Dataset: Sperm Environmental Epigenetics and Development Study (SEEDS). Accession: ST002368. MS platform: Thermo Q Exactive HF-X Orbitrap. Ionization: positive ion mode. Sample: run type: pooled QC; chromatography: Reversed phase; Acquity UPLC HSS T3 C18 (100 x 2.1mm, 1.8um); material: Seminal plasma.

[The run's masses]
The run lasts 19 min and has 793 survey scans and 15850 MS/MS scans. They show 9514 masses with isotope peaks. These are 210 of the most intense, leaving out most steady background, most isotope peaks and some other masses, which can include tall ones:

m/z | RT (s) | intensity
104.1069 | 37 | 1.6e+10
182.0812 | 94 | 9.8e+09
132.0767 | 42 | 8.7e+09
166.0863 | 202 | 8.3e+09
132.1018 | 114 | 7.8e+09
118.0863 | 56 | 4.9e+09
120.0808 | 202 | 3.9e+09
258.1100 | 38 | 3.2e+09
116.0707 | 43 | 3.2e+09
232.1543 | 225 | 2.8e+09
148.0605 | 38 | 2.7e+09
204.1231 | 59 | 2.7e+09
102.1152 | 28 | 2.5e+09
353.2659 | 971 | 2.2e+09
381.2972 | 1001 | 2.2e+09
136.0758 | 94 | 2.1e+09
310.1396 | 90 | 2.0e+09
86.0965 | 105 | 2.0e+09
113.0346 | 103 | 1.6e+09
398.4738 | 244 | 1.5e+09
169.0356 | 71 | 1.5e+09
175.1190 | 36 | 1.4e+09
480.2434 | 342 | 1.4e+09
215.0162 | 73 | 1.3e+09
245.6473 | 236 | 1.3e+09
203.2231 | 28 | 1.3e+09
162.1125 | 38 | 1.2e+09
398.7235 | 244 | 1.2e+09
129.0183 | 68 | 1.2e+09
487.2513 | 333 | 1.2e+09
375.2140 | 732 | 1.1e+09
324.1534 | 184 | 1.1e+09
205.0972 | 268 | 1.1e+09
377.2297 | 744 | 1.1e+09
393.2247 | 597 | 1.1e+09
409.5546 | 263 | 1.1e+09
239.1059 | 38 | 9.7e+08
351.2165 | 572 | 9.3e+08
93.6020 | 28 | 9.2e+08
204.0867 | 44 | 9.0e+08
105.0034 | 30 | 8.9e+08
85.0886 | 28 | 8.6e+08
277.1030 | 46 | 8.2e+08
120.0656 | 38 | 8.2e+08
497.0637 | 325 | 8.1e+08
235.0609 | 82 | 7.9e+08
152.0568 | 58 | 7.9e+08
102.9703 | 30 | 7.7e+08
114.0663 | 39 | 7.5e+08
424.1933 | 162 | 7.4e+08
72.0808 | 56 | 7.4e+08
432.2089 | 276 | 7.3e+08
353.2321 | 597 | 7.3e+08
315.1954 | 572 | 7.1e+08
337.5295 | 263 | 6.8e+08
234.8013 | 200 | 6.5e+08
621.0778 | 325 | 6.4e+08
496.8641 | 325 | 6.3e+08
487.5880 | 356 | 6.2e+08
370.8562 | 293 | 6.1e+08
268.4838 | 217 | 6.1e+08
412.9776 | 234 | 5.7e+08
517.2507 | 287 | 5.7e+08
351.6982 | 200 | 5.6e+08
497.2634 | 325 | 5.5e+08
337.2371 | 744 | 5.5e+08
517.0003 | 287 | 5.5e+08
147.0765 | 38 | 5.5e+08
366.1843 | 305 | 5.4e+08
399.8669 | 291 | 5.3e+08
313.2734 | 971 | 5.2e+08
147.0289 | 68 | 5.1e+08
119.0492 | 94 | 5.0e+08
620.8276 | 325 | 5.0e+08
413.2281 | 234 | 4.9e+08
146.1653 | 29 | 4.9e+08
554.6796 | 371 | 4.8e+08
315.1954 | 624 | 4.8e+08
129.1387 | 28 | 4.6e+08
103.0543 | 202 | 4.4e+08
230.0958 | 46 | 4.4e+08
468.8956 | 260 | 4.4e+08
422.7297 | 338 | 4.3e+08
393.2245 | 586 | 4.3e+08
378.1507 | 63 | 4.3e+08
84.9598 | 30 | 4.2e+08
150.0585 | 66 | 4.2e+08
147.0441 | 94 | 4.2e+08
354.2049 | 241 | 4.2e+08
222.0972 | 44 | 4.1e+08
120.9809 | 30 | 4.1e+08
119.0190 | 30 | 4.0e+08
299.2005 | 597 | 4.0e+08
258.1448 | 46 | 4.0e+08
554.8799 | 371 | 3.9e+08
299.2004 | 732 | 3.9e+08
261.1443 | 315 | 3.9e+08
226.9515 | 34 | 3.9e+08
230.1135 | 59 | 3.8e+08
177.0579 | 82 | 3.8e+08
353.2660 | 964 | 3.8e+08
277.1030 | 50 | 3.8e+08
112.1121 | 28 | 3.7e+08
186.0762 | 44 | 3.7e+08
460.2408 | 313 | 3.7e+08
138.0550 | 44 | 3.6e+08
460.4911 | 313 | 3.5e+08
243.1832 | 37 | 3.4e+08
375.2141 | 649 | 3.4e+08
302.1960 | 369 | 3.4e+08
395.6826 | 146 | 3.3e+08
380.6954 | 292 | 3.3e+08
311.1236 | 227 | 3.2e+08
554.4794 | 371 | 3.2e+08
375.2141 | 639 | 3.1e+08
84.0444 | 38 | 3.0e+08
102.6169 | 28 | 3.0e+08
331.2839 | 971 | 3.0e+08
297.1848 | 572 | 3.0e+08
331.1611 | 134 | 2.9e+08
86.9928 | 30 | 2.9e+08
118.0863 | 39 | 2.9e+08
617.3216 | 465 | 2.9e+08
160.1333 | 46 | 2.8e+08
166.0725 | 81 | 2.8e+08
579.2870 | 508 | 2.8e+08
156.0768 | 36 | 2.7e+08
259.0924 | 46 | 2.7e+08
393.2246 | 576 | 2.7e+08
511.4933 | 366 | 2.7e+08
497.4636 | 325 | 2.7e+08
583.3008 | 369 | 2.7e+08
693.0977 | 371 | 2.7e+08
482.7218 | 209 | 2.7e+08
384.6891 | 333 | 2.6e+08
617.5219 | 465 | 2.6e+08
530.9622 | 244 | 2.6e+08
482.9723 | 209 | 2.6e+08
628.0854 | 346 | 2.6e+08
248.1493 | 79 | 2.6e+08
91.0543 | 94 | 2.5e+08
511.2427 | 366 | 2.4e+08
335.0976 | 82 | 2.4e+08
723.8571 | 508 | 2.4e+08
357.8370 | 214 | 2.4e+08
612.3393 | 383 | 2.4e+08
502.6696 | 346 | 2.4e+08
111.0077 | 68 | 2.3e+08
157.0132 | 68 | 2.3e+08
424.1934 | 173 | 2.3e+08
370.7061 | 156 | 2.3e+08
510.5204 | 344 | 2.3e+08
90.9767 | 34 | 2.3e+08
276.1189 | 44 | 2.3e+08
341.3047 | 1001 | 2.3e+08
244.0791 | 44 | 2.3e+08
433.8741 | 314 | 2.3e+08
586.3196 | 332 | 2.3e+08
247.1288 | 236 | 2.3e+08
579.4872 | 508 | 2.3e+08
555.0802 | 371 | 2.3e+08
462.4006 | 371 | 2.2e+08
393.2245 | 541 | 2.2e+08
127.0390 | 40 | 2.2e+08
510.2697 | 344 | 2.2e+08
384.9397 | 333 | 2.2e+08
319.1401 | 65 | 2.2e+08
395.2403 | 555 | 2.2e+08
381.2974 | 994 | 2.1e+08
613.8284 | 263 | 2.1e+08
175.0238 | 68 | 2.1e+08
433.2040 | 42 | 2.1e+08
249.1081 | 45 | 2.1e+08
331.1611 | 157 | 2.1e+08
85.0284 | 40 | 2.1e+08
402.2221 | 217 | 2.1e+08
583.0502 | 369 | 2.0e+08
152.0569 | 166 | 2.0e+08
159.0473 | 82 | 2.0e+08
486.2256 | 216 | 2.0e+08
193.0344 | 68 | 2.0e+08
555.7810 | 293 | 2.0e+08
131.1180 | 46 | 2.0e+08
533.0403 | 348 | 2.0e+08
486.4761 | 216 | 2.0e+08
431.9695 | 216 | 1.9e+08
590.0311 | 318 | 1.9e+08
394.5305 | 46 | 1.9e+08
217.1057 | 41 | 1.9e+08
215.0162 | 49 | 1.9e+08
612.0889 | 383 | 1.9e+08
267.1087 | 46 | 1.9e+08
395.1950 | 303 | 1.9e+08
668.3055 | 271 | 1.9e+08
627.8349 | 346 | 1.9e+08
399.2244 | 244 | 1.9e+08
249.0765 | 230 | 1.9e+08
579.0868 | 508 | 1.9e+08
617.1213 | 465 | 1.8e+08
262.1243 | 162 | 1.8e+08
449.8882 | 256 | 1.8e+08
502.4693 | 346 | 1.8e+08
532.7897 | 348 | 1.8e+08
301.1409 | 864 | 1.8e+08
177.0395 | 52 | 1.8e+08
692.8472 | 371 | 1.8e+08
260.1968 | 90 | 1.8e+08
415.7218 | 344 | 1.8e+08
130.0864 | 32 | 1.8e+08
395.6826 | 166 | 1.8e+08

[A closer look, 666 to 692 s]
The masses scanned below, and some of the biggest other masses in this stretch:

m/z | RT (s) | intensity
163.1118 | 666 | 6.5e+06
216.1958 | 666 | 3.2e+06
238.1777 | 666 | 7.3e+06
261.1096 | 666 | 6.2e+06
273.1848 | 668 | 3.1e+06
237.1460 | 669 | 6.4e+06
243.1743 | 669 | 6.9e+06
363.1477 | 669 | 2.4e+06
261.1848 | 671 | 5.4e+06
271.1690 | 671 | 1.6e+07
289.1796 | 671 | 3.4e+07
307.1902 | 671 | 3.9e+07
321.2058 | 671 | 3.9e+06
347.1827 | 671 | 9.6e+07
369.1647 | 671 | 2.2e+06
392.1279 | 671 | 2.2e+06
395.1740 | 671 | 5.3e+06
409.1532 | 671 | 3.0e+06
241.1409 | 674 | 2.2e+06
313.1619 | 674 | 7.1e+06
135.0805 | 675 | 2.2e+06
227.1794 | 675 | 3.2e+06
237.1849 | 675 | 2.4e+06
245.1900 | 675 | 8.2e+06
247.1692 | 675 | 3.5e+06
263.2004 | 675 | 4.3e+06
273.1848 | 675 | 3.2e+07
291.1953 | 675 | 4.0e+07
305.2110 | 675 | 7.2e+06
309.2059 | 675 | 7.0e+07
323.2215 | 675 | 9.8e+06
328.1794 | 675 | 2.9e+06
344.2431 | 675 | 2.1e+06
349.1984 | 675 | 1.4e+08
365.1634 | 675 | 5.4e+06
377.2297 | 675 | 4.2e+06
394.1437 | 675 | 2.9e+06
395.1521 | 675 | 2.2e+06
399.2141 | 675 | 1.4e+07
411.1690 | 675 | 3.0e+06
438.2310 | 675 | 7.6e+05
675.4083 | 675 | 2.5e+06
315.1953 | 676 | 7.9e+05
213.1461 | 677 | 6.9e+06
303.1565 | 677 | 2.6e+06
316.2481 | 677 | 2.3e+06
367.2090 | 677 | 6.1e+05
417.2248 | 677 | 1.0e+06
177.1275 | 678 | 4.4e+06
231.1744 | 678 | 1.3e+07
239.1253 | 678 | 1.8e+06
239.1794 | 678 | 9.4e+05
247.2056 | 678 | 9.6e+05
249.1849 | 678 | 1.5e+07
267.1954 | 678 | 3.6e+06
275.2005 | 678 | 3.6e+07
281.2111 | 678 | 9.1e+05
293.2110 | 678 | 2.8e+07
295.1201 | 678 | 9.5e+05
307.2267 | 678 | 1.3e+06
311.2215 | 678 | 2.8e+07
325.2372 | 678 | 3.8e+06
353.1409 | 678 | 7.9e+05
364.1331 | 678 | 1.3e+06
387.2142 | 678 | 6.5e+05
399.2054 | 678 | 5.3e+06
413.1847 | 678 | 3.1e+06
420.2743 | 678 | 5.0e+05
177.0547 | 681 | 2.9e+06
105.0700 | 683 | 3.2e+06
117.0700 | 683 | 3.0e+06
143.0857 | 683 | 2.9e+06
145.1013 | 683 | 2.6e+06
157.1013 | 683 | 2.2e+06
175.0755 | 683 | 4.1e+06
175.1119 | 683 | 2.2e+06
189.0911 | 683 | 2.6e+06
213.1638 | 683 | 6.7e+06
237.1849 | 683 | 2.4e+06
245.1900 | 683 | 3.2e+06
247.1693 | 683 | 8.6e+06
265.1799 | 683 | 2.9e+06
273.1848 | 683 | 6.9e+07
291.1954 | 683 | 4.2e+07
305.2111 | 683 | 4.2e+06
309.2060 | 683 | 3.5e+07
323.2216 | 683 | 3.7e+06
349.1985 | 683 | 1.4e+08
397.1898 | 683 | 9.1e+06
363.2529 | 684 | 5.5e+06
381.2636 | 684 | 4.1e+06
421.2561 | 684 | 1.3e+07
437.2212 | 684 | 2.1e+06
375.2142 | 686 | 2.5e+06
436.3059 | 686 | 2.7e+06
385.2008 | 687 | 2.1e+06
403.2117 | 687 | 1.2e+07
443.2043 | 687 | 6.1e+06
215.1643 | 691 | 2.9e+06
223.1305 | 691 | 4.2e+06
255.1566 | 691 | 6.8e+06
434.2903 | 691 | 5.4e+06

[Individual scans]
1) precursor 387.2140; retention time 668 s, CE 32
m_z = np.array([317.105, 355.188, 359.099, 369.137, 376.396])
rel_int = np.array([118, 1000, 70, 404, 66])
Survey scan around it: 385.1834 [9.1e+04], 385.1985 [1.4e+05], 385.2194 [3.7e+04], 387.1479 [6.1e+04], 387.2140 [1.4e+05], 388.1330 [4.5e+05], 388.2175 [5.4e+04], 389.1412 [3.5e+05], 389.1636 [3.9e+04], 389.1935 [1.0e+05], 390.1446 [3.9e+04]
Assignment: Composition C21H32NaO5+; not identified further. This ion alone may not settle the call.
Peak assignments: 355.188: C20H28NaO4+ (CH4O lost)

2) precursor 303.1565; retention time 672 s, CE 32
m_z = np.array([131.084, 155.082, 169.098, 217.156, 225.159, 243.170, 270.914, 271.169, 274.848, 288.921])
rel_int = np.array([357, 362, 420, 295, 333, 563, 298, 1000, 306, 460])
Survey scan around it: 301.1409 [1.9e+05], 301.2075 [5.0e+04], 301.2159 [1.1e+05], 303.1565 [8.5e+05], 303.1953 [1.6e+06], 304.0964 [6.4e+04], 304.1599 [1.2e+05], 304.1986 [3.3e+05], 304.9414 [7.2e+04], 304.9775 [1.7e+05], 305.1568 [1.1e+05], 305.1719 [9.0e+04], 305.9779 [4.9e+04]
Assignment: No confident formula. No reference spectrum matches. The spectrum may be mixed.

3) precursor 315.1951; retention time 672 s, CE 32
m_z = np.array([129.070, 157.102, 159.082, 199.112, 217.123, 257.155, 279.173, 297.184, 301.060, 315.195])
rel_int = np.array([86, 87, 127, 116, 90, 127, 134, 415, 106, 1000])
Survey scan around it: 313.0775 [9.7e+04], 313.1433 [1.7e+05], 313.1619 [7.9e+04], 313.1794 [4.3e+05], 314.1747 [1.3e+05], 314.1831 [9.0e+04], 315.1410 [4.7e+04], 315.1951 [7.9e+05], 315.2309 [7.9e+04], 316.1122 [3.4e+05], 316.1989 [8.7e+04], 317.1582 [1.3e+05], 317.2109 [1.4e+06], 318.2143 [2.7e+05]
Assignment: Composition C20H27O3+; not identified further.
Ranked candidates for C20H28O4 [M+H-H2O]+: PGB3 (LMFA03010141), CCC=CCC(O)C=CC1=C(CC=CCCCC(=O)O)C(=O)CC1, p=15%; none of these, p=85%
Peak assignments: 315.195: precursor; 297.184: C20H25O2+ (H2O lost); 257.155: C17H21O2+ (C3H6O lost); 217.123: C14H17O2+ (C6H10O lost); 199.112: C14H15O+ (C6H12O2 lost); 159.082: C11H11O+ (C9H16O2 lost); 157.102: C12H13+ (C8H14O3 lost); 129.070: C10H9+ (C10H18O3 lost)

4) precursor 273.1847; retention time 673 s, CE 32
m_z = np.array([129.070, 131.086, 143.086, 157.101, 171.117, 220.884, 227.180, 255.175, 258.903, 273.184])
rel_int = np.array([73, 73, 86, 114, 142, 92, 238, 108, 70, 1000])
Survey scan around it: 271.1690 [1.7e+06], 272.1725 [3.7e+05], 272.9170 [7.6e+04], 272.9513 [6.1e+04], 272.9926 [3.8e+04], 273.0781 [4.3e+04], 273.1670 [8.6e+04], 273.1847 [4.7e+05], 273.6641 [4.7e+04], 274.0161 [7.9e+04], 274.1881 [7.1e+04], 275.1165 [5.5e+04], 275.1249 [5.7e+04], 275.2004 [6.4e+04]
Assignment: Composition C18H25O2+; not identified further.
Peak assignments: 273.184: precursor; 255.175: C18H23O+ (H2O lost); 227.180: C17H23+ (CH2O2 lost); 171.117: C13H15+ (C5H10O2 lost); 157.101: C12H13+ (C6H12O2 lost); 143.086: C11H11+ (C7H14O2 lost); 131.086: C10H11+ (C8H14O2 lost); 129.070: C10H9+ (C8H16O2 lost)

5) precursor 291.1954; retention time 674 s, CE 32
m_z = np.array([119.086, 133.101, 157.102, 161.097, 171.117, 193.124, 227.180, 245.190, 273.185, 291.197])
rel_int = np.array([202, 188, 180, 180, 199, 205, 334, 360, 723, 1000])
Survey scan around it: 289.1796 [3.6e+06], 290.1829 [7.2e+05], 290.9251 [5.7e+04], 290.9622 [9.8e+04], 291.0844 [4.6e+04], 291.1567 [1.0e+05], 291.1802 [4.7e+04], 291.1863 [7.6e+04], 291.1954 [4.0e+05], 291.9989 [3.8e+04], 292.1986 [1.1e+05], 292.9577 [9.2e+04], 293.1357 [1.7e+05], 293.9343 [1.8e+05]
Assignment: Composition C18H27O3+; not identified further.
Ranked candidates for C18H28O4 [M+H-H2O]+: CCCCCC(O)C=CC1C(=O)C=CC1CCCCC(=O)O, p=7%; CCCCCC1C(=O)C=CC1C=CC(O)CCCCC(=O)O, p=4%; none of these, p=89%
Peak assignments: 291.197: precursor; 273.185: C18H25O2+ (H2O lost); 245.190: C17H25O+ (CH2O2 lost); 227.180: C17H23+ (CH2O2 + H2O lost); 171.117: C13H15+ (C5H12O3 lost); 161.097: C11H13O+ (C7H14O2 lost); 157.102: C12H13+ (C6H14O3 lost); 133.101: C10H13+ (C8H14O3 lost); 119.086: C9H11+ (C9H16O3 lost)

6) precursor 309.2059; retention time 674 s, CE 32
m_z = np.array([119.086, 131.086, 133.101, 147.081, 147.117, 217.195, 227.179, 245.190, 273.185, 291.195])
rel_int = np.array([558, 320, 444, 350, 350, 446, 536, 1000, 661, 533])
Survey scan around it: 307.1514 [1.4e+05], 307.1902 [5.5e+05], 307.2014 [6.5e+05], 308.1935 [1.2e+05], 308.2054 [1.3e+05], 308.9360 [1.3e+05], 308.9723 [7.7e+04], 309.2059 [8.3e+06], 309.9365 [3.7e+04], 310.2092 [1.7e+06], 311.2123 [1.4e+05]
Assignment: Composition C18H29O4+; not identified further.
Peak assignments: 291.195: C18H27O3+ (H2O lost); 273.185: C18H25O2+ (2 H2O lost); 245.190: C17H25O+ (CH2O2 + H2O lost); 227.179: C17H23+; 217.195: C16H25+ (C2H4O4 lost); 147.117: C11H15+ (C7H14O4 lost); 147.081: C10H11O+ (C8H18O3 lost); 133.101: C10H13+ (C8H16O4 lost); 131.086: C10H11+ (C8H18O4 lost); 119.086: C9H11+ (C9H18O4 lost)

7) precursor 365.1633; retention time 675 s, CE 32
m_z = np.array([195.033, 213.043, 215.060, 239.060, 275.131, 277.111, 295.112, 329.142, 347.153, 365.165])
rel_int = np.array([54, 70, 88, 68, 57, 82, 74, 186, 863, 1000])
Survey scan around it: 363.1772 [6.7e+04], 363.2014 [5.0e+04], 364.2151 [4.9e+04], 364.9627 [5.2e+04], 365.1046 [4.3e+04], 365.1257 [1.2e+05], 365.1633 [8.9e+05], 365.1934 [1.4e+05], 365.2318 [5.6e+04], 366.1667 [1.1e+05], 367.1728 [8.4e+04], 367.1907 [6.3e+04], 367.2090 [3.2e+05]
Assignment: Precursor loses H2O to 347.153, 2 H2O to 329.142. No confident formula. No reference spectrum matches.

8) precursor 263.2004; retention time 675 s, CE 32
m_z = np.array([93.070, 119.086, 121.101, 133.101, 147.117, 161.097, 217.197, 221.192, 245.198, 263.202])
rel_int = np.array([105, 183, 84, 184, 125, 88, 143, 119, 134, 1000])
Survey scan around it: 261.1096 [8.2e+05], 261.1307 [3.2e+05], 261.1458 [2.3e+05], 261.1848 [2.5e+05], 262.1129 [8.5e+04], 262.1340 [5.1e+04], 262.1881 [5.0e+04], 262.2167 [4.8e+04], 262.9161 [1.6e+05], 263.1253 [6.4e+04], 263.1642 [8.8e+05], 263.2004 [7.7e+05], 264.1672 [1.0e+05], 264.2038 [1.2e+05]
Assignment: Composition C17H27O2+; not identified further. May be an in-source fragment.
Peak assignments: 263.202: precursor; 161.097: C11H13O+ (C6H14O lost); 147.117: C11H15+ (C6H12O2 lost); 133.101: C10H13+ (C7H14O2 lost); 121.101: C9H13+ (C8H14O2 lost); 119.086: C9H11+ (C8H16O2 lost); 93.070: C7H9+ (C10H18O2 lost)

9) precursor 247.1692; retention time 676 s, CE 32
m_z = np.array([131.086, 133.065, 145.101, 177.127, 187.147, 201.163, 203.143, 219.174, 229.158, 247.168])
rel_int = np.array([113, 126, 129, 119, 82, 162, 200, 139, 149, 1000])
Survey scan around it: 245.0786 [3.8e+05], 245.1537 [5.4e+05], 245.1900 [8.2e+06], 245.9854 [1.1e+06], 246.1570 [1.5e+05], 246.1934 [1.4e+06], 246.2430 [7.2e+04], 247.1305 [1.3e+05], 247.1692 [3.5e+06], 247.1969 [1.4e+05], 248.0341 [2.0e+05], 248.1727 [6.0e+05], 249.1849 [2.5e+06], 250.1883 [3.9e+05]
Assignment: Composition C16H23O2+; not identified further.
Peak assignments: 247.168: precursor; 219.174: C15H23O+ (CO lost); 203.143: C14H19O+ (C2H4O lost); 201.163: C15H21+ (CH2O2 lost); 187.147: C14H19+ (C2H4O2 lost); 177.127: C12H17O+ (C4H6O lost); 145.101: C11H13+ (C5H10O2 lost); 133.065: C9H9O+ (C7H14O lost); 131.086: C10H11+ (C6H12O2 lost)

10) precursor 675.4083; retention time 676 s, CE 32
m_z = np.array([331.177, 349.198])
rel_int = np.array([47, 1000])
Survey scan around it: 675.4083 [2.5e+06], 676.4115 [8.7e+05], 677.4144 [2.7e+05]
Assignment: Tentative composition C36H60NaO10+.
Peak assignments: 349.198: C18H30NaO5+

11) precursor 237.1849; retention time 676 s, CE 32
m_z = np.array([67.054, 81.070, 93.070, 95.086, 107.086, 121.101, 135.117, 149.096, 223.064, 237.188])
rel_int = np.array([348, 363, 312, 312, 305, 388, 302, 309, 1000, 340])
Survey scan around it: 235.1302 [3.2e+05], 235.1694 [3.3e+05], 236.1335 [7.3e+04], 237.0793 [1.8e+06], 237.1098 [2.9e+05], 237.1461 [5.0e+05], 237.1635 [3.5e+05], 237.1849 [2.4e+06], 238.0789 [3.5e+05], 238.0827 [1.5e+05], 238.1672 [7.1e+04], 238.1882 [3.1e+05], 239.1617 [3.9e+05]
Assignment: Likely formula C15H24O2 ([M+H]+, ion C15H25O2+). The spectrum may be mixed.
Peak assignments: 237.188: precursor; 149.096: C10H13O+ (C5H12O lost); 135.117: C10H15+ (C5H10O2 lost); 121.101: C9H13+ (C6H12O2 lost); 107.086: C8H11+ (C7H14O2 lost); 95.086: C7H11+ (C8H14O2 lost); 93.070: C7H9+ (C8H16O2 lost); 81.070: C6H9+ (C9H16O2 lost); 67.054: C5H7+ (C10H18O2 lost)

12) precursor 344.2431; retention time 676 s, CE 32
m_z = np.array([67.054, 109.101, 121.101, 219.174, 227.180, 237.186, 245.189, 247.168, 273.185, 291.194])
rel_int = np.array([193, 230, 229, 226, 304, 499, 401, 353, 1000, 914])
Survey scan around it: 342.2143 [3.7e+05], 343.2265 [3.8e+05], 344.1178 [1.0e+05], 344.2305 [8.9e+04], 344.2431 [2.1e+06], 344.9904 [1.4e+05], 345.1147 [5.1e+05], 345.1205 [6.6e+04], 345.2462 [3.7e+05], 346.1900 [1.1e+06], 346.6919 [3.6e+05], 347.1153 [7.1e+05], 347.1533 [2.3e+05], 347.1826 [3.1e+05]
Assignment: Likely formula C18H30O5 ([M+NH4]+, ion C18H34NO5+).
Peak assignments: 273.185: C18H25O2+; 245.189: C17H25O+; 227.180: C17H23+; 219.174: C15H23O+; 121.101: C9H13+; 109.101: C8H13+; 67.054: C5H7+

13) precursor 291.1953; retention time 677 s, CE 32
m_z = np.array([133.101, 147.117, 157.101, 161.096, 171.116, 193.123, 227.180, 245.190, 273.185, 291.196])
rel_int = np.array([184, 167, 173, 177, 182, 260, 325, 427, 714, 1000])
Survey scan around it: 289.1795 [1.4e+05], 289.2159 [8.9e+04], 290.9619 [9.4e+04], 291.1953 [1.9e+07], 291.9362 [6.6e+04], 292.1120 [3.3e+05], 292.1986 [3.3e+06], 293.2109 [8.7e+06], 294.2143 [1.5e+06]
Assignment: Appears at about the same time as scan 12, and together they fit one molecule, C18H30O5, as [M+NH4]+ there and [M+H-2H2O]+ here. The ion is then C18H27O3+.
Peak assignments: 291.196: precursor; 273.185: C18H25O2+ (H2O lost); 245.190: C17H25O+ (CH2O2 lost); 227.180: C17H23+ (CH2O2 + H2O lost); 193.123: C12H17O2+ (C6H10O lost); 171.116: C13H15+ (C5H12O3 lost); 161.096: C11H13O+ (C7H14O2 lost); 157.101: C12H13+ (C6H14O3 lost); 147.117: C11H15+ (C7H12O3 lost); 133.101: C10H13+ (C8H14O3 lost)

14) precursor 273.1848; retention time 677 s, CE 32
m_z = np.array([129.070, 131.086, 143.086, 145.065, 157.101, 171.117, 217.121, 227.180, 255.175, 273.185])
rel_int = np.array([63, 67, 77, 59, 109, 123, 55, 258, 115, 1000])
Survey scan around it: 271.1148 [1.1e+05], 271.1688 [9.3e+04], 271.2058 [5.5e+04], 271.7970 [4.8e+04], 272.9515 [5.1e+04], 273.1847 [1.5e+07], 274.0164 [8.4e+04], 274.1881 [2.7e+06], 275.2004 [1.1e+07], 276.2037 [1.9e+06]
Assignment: Composition C18H25O2+; not identified further.
Peak assignments: 273.185: precursor; 255.175: C18H23O+ (H2O lost); 227.180: C17H23+ (CH2O2 lost); 171.117: C13H15+ (C5H10O2 lost); 157.101: C12H13+ (C6H12O2 lost); 145.065: C10H9O+ (C8H16O lost); 143.086: C11H11+ (C7H14O2 lost); 131.086: C10H11+ (C8H14O2 lost); 129.070: C10H9+ (C8H16O2 lost)

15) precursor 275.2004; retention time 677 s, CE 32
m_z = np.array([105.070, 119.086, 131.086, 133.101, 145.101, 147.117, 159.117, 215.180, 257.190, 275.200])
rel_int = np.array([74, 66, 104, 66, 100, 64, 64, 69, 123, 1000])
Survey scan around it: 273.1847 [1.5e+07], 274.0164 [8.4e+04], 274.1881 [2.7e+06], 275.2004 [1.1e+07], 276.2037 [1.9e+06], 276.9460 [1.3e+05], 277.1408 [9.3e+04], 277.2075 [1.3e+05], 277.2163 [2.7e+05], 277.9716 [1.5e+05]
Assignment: Composition C18H27O2+; not identified further.
Peak assignments: 275.200: precursor; 257.190: C18H25O+ (H2O lost); 215.180: C16H23+ (C2H4O2 lost); 159.117: C12H15+ (C6H12O2 lost); 147.117: C11H15+ (C7H12O2 lost); 145.101: C11H13+ (C7H14O2 lost); 133.101: C10H13+ (C8H14O2 lost); 131.086: C10H11+ (C8H16O2 lost); 119.086: C9H11+ (C9H16O2 lost); 105.070: C8H9+ (C10H18O2 lost)

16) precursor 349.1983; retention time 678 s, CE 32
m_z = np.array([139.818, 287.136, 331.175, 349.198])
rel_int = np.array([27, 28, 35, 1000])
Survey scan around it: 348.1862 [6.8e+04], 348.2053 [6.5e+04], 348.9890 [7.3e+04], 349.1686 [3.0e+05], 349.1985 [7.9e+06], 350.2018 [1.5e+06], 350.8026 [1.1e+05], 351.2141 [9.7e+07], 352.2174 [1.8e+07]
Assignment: Comes out with scan 12, and together they fit one molecule, C18H30O5, as [M+NH4]+ there and [M+Na]+ here. So this ion is probably C18H30NaO5+.

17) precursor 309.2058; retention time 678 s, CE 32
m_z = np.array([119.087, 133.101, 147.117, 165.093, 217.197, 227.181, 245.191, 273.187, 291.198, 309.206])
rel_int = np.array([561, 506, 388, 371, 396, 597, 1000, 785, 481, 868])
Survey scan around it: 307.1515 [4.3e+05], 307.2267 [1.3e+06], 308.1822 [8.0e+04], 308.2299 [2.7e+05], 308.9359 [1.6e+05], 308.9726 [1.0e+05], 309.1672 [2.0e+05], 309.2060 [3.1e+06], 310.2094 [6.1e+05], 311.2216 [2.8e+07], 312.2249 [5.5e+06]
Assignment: Elutes with scan 12, and together they fit one molecule, C18H30O5, as [M+NH4]+ there and [M+H-H2O]+ here. So this ion is probably C18H29O4+.

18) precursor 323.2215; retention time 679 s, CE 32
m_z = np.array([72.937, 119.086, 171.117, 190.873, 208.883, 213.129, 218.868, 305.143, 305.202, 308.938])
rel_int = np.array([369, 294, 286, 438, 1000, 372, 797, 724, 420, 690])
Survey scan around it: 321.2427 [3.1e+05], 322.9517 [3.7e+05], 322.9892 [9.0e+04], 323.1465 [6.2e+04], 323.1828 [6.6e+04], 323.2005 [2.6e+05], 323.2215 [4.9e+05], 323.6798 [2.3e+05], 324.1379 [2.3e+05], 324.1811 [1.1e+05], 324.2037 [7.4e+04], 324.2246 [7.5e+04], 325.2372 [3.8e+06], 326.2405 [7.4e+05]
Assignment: Composition C19H31O4+; not identified further. A better scan would help confirm this. Much of the strong signal is not assigned to this ion. The spectrum may be mixed.

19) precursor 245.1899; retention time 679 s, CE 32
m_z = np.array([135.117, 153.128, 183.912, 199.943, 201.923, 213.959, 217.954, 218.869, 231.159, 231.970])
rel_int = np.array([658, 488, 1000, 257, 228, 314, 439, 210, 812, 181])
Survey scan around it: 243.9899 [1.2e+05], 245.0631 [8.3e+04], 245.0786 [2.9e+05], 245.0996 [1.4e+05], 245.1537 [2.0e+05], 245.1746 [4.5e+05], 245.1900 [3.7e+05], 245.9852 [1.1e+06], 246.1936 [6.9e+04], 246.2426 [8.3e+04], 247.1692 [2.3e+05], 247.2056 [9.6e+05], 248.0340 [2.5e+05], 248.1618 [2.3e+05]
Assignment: Fragments with one fitting formula: 153.128 C10H17O+, 135.117 C10H15+. No confident formula. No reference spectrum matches. The spectrum may be mixed.

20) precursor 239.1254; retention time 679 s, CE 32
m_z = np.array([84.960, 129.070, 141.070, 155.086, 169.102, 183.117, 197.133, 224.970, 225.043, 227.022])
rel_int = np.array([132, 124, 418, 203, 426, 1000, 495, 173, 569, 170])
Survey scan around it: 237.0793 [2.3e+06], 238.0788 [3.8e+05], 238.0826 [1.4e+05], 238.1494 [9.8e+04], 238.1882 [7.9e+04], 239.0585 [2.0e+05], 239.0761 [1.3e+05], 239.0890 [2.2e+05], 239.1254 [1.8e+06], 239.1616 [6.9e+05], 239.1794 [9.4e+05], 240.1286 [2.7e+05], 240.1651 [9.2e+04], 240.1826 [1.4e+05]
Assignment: Reads as siloxane background ion. A better scan would help confirm this. The spectrum may be mixed.

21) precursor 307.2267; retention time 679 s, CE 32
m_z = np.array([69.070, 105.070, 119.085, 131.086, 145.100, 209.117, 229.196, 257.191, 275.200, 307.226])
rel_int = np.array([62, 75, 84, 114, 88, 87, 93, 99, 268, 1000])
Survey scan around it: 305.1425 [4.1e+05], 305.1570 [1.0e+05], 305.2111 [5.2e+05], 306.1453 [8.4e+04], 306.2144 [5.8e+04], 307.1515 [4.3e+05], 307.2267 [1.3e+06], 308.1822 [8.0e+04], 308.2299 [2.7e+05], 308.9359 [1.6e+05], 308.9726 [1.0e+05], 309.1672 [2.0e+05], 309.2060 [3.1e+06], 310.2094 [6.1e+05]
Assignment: Composition C19H31O3+; not identified further.
Peak assignments: 307.226: precursor; 275.200: C18H27O2+ (CH4O lost); 257.191: C18H25O+; 229.196: C17H25+ (C2H6O3 lost); 209.117: C12H17O3+ (C7H14 lost); 145.100: C11H13+ (C8H18O3 lost); 131.086: C10H11+ (C9H20O3 lost); 119.085: C9H11+ (C10H20O3 lost); 105.070: C8H9+; 69.070: C5H9+

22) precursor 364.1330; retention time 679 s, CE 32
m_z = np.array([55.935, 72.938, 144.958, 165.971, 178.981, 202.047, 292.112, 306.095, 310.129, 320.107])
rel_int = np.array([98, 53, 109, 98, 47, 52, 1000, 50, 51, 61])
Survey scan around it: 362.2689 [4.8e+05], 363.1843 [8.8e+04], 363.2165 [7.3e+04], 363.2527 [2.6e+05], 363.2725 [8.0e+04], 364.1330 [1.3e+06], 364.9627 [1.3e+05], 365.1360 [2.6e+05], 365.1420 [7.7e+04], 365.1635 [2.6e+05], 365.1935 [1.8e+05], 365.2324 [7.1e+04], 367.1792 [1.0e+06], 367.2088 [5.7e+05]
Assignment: Likely iron adduct ion: FeC15H31NO3Cl+.

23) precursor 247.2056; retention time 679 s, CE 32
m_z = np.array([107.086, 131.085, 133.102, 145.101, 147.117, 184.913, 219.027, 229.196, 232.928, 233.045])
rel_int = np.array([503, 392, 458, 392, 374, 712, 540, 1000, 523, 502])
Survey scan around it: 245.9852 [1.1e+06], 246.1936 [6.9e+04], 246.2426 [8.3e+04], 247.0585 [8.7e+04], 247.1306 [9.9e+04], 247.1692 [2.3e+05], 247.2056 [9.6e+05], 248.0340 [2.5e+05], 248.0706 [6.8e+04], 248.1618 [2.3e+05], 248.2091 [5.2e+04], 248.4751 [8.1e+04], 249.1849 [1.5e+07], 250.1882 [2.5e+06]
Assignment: Precursor loses H2O to 229.196. Fragments with one fitting formula: 147.117 C11H15+, 145.101 C11H13+, 133.102 C10H13+, 131.085 C10H11+. No confident formula. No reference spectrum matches.

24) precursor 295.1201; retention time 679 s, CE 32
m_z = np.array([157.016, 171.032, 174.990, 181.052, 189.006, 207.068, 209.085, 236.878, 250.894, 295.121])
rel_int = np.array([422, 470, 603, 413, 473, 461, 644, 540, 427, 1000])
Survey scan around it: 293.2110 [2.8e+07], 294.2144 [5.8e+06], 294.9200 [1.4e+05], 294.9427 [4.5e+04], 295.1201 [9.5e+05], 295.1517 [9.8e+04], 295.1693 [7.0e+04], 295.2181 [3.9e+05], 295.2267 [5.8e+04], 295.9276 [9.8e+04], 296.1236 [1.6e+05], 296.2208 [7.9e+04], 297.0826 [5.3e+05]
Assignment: No confident formula. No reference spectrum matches.

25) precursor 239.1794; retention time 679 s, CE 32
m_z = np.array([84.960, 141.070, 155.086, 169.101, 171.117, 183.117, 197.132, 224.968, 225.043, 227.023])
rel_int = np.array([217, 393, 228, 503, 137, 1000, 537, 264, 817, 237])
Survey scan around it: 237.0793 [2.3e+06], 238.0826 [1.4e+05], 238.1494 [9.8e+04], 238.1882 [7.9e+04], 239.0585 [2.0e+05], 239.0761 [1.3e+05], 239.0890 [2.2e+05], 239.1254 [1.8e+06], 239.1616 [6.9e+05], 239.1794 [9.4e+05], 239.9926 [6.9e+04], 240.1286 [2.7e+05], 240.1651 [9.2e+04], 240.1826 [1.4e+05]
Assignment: Composition C18H23+; not identified further.
Peak assignments: 197.132: C15H17+ (C3H6 lost); 183.117: C14H15+ (C4H8 lost); 171.117: C13H15+ (C5H8 lost); 169.101: C13H13+ (C5H10 lost); 155.086: C12H11+ (C6H12 lost); 141.070: C11H9+ (C7H14 lost)

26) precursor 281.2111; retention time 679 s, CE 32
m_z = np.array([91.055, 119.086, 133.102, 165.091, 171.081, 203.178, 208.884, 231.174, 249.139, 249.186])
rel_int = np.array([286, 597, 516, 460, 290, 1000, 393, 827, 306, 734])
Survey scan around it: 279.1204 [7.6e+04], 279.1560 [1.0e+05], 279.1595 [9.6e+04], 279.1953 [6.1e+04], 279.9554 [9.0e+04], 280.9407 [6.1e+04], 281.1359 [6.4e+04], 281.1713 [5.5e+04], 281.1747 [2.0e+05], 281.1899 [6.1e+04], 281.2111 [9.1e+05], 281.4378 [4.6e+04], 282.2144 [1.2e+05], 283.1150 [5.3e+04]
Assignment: Composition C17H29O3+; not identified further.
Ranked candidates for C17H28O3 [M+H]+: COC(=O)CCCC(C)C1CCC2C(=O)CCCC21C, p=14%; 1,9-Caryolanediol 9-acetate, CC(=O)OC1CCC2(O)CC1(C)CCC1C2CC1(C)C, p=6%; CC(=O)OCC1(O)CCC2C1CC(C)(C)CC1CC12C, p=5%; none of these, p=75%
Peak assignments: 231.174: C16H23O+; 165.091: C10H13O2+ (C7H16O lost); 133.102: C10H13+ (C7H16O3 lost); 119.086: C9H11+ (C8H18O3 lost); 91.055: C7H7+ (C10H22O3 lost)

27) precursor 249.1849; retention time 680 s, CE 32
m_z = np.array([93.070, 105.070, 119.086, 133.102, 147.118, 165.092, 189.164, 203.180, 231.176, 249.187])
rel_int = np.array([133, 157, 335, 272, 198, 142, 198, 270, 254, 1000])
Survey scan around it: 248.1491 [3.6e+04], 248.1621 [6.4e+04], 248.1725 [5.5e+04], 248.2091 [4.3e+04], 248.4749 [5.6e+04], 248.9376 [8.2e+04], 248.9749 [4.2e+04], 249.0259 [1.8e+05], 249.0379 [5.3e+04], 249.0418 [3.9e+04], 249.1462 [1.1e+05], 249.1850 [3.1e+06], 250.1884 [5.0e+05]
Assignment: Precursor loses CH2O2 to 203.180, C2H4O2 to 189.164. Formula candidates: C16H25O2+, score 0.91. Assuming C16H25O2+: assigned ions: 203.180 C15H23+, 189.164 C14H21+, 165.092 C10H13O2+, 147.118 C11H15+, 133.102 C10H13+, 119.086 C9H11+, 105.070 C8H9+, 93.070 C7H9+. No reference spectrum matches.

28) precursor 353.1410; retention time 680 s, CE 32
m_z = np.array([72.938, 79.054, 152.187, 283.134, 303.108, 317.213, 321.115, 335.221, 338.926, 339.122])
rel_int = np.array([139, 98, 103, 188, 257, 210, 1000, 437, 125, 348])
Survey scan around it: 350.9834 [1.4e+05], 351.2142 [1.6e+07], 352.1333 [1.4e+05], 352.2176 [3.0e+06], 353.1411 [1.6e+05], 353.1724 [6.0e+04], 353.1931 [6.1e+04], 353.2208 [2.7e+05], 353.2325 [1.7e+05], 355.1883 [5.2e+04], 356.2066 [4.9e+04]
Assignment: Precursor loses CH4O to 321.115. Fragments with one fitting formula: 79.054 C6H7+. No confident formula. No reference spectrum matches. The spectrum may be mixed.

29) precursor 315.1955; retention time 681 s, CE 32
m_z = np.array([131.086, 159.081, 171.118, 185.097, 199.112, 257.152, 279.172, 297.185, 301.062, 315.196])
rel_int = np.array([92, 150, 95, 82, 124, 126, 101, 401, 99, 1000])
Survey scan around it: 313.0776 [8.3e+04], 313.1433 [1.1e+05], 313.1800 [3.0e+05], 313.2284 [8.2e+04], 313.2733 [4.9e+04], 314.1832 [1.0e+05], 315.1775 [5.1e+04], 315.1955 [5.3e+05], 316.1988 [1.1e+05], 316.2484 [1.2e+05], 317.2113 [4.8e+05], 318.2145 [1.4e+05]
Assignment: Composition C20H27O3+; not identified further.
Ranked candidates for C20H28O4 [M+H-H2O]+: PGB3 (LMFA03010141), CCC=CCC(O)C=CC1=C(CC=CCCCC(=O)O)C(=O)CC1, p=15%; none of these, p=85%
Peak assignments: 315.196: precursor; 297.185: C20H25O2+ (H2O lost); 199.112: C14H15O+ (C6H12O2 lost); 185.097: C13H13O+ (C7H14O2 lost); 171.118: C13H15+ (C7H12O3 lost); 159.081: C11H11O+ (C9H16O2 lost); 131.086: C10H11+ (C10H16O3 lost)

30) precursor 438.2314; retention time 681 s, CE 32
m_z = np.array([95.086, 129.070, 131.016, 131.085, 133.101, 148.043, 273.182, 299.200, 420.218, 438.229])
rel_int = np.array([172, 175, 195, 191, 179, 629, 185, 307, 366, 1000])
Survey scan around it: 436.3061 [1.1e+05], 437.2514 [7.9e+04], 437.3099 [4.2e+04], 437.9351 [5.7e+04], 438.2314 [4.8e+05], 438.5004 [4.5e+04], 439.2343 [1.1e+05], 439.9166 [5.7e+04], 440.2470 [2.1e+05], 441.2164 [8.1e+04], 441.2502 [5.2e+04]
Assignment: Composition C23H36NO5S+; not identified further. A better scan would help confirm this.
Peak assignments: 438.229: precursor; 299.200: C20H27O2+ (C3H9NO3S lost); 148.043: C5H10NO2S+; 133.101: C10H13+; 131.085: C10H11+; 131.016: C5H7O2S+; 129.070: C10H9+; 95.086: C7H11+

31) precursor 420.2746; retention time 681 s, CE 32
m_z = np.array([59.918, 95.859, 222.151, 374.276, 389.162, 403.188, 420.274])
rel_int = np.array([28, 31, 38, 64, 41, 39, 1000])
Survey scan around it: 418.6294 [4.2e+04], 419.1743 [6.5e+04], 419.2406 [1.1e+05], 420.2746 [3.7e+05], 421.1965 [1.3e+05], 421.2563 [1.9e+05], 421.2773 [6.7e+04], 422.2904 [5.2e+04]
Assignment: Composition C24H38NO5+; not identified further. A better scan would help confirm this.

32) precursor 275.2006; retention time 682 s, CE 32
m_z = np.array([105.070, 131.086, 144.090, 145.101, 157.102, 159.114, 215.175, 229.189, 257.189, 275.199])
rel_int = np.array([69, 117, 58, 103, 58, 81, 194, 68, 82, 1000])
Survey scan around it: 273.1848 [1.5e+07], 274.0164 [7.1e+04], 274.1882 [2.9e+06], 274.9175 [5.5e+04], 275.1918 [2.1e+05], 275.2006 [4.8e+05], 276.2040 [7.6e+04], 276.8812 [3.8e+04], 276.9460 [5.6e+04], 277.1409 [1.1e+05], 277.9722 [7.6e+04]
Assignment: Composition C18H27O2+; not identified further.
Peak assignments: 275.199: precursor; 257.189: C18H25O+ (H2O lost); 157.102: C12H13+ (C6H14O2 lost); 145.101: C11H13+ (C7H14O2 lost); 131.086: C10H11+ (C8H16O2 lost); 105.070: C8H9+ (C10H18O2 lost)

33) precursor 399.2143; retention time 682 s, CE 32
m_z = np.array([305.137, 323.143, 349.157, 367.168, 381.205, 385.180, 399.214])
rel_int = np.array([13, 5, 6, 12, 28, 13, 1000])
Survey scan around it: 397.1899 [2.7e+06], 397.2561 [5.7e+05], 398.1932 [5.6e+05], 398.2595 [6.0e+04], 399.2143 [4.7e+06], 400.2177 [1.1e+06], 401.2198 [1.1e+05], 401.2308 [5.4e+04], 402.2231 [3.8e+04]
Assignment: Tentatively 17-hydroxy-E4-neuroprostane, CCC=CCC(O)C=CC1C(O)CC(=O)C1CC=CCC=CCCC(=O)O or a related isomer (C22H32O5, [M+Na]+).

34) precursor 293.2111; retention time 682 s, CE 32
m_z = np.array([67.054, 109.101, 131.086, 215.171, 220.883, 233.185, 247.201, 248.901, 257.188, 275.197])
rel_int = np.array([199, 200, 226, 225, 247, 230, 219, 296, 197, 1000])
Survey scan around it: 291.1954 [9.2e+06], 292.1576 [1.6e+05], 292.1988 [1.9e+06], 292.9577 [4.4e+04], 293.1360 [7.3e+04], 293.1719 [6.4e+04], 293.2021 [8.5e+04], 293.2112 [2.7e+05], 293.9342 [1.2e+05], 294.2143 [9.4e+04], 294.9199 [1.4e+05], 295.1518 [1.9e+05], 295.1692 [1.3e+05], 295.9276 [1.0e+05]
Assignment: Composition C18H29O3+; not identified further. The spectrum may be mixed.

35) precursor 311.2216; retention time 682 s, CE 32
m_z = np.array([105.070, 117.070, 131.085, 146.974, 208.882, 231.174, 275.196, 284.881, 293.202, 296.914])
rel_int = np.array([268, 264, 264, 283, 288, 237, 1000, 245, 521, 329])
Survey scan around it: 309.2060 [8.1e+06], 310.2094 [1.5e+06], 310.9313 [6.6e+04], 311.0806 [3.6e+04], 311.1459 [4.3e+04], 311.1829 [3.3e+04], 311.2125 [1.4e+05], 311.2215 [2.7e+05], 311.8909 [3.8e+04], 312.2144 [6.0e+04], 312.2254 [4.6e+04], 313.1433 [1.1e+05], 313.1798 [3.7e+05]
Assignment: Tentative composition C18H31O4+. The spectrum may be mixed.

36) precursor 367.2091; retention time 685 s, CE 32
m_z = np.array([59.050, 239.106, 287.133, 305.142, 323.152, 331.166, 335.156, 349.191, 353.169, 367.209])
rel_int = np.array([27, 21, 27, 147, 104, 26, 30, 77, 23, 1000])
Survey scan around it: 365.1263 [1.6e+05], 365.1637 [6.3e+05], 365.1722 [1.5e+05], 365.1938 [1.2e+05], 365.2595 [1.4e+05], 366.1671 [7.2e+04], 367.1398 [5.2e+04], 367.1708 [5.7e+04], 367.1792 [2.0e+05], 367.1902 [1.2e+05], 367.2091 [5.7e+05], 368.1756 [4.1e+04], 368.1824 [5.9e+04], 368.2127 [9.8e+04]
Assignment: Tentative composition C18H32NaO6+. A better scan would help confirm this.

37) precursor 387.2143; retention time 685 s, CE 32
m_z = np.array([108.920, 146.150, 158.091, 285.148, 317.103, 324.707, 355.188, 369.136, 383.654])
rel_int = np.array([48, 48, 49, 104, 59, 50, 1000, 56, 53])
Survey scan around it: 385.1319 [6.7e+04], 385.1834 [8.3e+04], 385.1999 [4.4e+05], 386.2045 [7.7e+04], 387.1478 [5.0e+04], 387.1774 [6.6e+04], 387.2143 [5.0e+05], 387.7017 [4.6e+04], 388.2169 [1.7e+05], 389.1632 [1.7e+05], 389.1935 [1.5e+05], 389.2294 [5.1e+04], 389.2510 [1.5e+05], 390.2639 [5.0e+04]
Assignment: Precursor loses CH4O to 355.188. No confident formula. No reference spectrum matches.

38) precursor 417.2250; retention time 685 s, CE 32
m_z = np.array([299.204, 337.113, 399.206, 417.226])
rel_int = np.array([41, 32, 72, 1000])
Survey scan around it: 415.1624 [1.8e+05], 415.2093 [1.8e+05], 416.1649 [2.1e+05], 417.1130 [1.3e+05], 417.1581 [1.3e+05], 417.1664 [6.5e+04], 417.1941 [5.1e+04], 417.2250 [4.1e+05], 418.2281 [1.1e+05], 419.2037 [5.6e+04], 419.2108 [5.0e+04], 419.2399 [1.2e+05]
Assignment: Tentative composition C22H34NaO6+. A better scan would help confirm this.

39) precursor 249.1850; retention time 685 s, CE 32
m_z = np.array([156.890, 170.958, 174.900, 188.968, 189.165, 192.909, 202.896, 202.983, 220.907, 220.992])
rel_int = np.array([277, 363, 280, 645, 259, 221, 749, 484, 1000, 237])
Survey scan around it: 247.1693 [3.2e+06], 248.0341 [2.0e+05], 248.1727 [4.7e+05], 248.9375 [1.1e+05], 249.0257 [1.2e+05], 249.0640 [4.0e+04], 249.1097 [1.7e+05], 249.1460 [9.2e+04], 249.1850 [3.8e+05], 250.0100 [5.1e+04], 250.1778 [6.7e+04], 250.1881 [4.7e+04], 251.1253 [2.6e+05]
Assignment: Tentative composition C16H25O2+. Much of the strong signal is not assigned to this ion. The spectrum may be mixed.

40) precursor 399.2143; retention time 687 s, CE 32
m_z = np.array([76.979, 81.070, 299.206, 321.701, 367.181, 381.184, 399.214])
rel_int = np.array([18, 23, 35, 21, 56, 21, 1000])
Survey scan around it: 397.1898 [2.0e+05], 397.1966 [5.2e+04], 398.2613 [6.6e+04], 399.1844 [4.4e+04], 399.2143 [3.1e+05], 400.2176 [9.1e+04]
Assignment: Tentative composition C22H32NaO5+. A better scan would help confirm this.

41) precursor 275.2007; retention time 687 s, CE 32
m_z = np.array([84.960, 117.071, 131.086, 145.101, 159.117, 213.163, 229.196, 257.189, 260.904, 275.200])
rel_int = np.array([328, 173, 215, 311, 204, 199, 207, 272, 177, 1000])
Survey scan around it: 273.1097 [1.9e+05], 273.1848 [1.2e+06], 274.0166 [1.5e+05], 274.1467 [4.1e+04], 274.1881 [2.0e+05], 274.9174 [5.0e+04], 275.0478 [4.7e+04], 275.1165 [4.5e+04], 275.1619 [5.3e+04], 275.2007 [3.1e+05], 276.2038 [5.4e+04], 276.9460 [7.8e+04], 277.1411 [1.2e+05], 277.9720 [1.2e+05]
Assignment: Appears at about the same time as scan 35, and the two masses fit one molecule, C18H30O4, as [M+H]+ there and [M+H-2H2O]+ here. So this ion is probably C18H27O2+.

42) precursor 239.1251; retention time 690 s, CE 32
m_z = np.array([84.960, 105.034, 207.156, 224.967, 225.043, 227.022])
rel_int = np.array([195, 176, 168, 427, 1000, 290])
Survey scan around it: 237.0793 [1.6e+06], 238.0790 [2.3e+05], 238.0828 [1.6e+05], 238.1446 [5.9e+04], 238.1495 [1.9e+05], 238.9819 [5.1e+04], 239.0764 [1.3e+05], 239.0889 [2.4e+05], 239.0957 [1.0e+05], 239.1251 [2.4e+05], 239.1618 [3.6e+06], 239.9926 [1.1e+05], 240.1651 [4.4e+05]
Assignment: Reads as siloxane background ion. The spectrum may be mixed.

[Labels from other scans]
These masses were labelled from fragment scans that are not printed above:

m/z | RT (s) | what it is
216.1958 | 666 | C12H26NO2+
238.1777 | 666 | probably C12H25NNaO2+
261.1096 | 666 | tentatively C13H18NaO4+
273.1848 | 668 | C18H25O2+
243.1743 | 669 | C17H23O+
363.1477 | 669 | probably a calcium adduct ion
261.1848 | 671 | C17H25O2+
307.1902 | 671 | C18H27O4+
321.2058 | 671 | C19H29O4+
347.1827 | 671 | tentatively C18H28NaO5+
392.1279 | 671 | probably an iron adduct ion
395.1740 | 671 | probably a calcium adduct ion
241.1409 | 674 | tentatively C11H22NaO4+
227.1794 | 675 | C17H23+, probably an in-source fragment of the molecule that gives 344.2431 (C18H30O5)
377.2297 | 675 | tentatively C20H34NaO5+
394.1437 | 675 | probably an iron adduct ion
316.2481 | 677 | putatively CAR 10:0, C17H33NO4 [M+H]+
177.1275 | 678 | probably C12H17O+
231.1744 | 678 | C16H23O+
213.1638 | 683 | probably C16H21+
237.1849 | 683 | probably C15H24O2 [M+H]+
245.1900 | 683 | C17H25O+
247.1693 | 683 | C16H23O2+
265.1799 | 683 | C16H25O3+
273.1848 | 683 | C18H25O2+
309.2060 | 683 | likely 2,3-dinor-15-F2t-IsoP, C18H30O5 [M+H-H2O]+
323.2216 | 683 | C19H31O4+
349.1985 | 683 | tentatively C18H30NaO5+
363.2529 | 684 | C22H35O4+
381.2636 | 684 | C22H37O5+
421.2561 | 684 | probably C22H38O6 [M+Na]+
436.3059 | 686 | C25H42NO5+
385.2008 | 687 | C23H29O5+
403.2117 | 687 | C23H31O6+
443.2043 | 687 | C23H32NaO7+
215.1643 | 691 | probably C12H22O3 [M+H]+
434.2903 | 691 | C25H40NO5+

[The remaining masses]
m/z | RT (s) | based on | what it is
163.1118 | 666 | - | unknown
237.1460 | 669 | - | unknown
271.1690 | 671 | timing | probably [M+H-2H2O]+ of the molecule that gives 307.1902 (C18H26O4)
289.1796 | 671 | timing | probably [M+H-H2O]+ of the molecule that gives 307.1902 (C18H26O4)
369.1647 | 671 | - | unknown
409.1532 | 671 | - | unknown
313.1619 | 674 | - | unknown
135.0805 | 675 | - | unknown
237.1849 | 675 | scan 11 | probably C15H24O2 [M+H]+ (the spectrum may be mixed)
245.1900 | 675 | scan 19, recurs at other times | unknown (perhaps background, or a peak's tail)
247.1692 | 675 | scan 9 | C16H23O2+
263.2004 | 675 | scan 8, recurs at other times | C17H27O2+ (perhaps background, or a peak's tail)
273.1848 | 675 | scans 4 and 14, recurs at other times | C18H25O2+ (perhaps background, or a peak's tail)
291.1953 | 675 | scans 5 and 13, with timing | probably [M+H-2H2O]+ of the molecule that gives 344.2431 (C18H30O5)
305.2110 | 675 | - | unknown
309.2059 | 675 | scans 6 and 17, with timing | probably [M+H-H2O]+ of the molecule that gives 344.2431 (C18H30O5)
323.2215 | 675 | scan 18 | probably C19H31O4+ (the spectrum may be mixed)
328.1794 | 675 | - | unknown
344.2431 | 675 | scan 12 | probably C18H30O5 [M+NH4]+
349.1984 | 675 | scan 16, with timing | probably [M+Na]+ of the molecule that gives 344.2431 (C18H30O5)
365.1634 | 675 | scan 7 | unknown
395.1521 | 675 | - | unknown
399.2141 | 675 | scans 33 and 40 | tentatively 17-hydroxy-E4-neuroprostane or an isomer, C22H32O5 [M+Na]+
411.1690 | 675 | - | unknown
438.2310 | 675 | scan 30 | probably C23H36NO5S+
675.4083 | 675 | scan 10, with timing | probably [2M+Na]+ of the molecule that gives 344.2431 (C18H30O5)
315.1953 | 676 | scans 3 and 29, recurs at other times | C20H27O3+ (perhaps background, or a peak's tail)
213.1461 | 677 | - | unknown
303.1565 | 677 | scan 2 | unknown
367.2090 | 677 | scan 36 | tentatively C18H32NaO6+
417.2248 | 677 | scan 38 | tentatively C22H34NaO6+
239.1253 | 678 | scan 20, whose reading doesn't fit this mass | unknown
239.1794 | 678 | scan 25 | C18H23+
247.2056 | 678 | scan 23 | unknown
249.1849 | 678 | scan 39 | tentatively C16H25O2+ (the spectrum may be mixed)
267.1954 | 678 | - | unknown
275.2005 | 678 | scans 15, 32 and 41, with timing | probably [M+H-2H2O]+ of the molecule that gives 311.2215 (tentatively C18H30O4)
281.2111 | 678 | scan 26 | C17H29O3+
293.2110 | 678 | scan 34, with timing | probably [M+H-H2O]+ of the molecule that gives 311.2215 (tentatively C18H30O4)
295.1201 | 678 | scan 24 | unknown
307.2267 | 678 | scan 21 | C19H31O3+
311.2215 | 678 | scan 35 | tentatively C18H31O4+ (the spectrum may be mixed), which with 293.2110 and 275.2005 fits [M+H]+ of C18H30O4
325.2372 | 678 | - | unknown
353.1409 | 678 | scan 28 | unknown
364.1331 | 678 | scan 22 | probably an iron adduct ion
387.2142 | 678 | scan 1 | probably C21H32NaO5+
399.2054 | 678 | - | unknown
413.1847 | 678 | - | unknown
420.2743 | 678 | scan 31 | probably C24H38NO5+
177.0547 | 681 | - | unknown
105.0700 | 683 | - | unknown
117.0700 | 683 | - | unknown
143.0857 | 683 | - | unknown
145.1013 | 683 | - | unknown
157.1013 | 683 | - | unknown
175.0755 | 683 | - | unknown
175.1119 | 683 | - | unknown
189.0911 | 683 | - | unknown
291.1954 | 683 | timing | probably [M+H-2H2O]+ of the molecule that gives 309.2060 (likely 2,3-dinor-15-F2t-IsoP)
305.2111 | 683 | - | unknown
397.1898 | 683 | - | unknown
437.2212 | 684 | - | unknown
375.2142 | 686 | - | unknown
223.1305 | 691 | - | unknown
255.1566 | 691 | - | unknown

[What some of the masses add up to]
- At 671 s, 3 masses probably come from one molecule, C18H26O4: 307.1902 [M+H]+, 289.1796 [M+H-H2O]+ and 271.1690 [M+H-2H2O]+.
- At 675 s, 6 masses probably come from one molecule, C18H30O5: 344.2431 [M+NH4]+, 349.1984 [M+Na]+, 309.2059 [M+H-H2O]+, 291.1953 [M+H-2H2O]+, 675.4083 [2M+Na]+ and 227.1794 fragment.
- At 678 s, 3 masses probably come from one molecule, C18H30O4: 311.2215 [M+H]+, 293.2110 [M+H-H2O]+ and 275.2005 [M+H-2H2O]+.
- At 683 s, 2 masses probably come from one molecule, likely 2,3-dinor-15-F2t-IsoP (C18H30O5): 309.2060 [M+H-H2O]+ and 291.1954 [M+H-2H2O]+.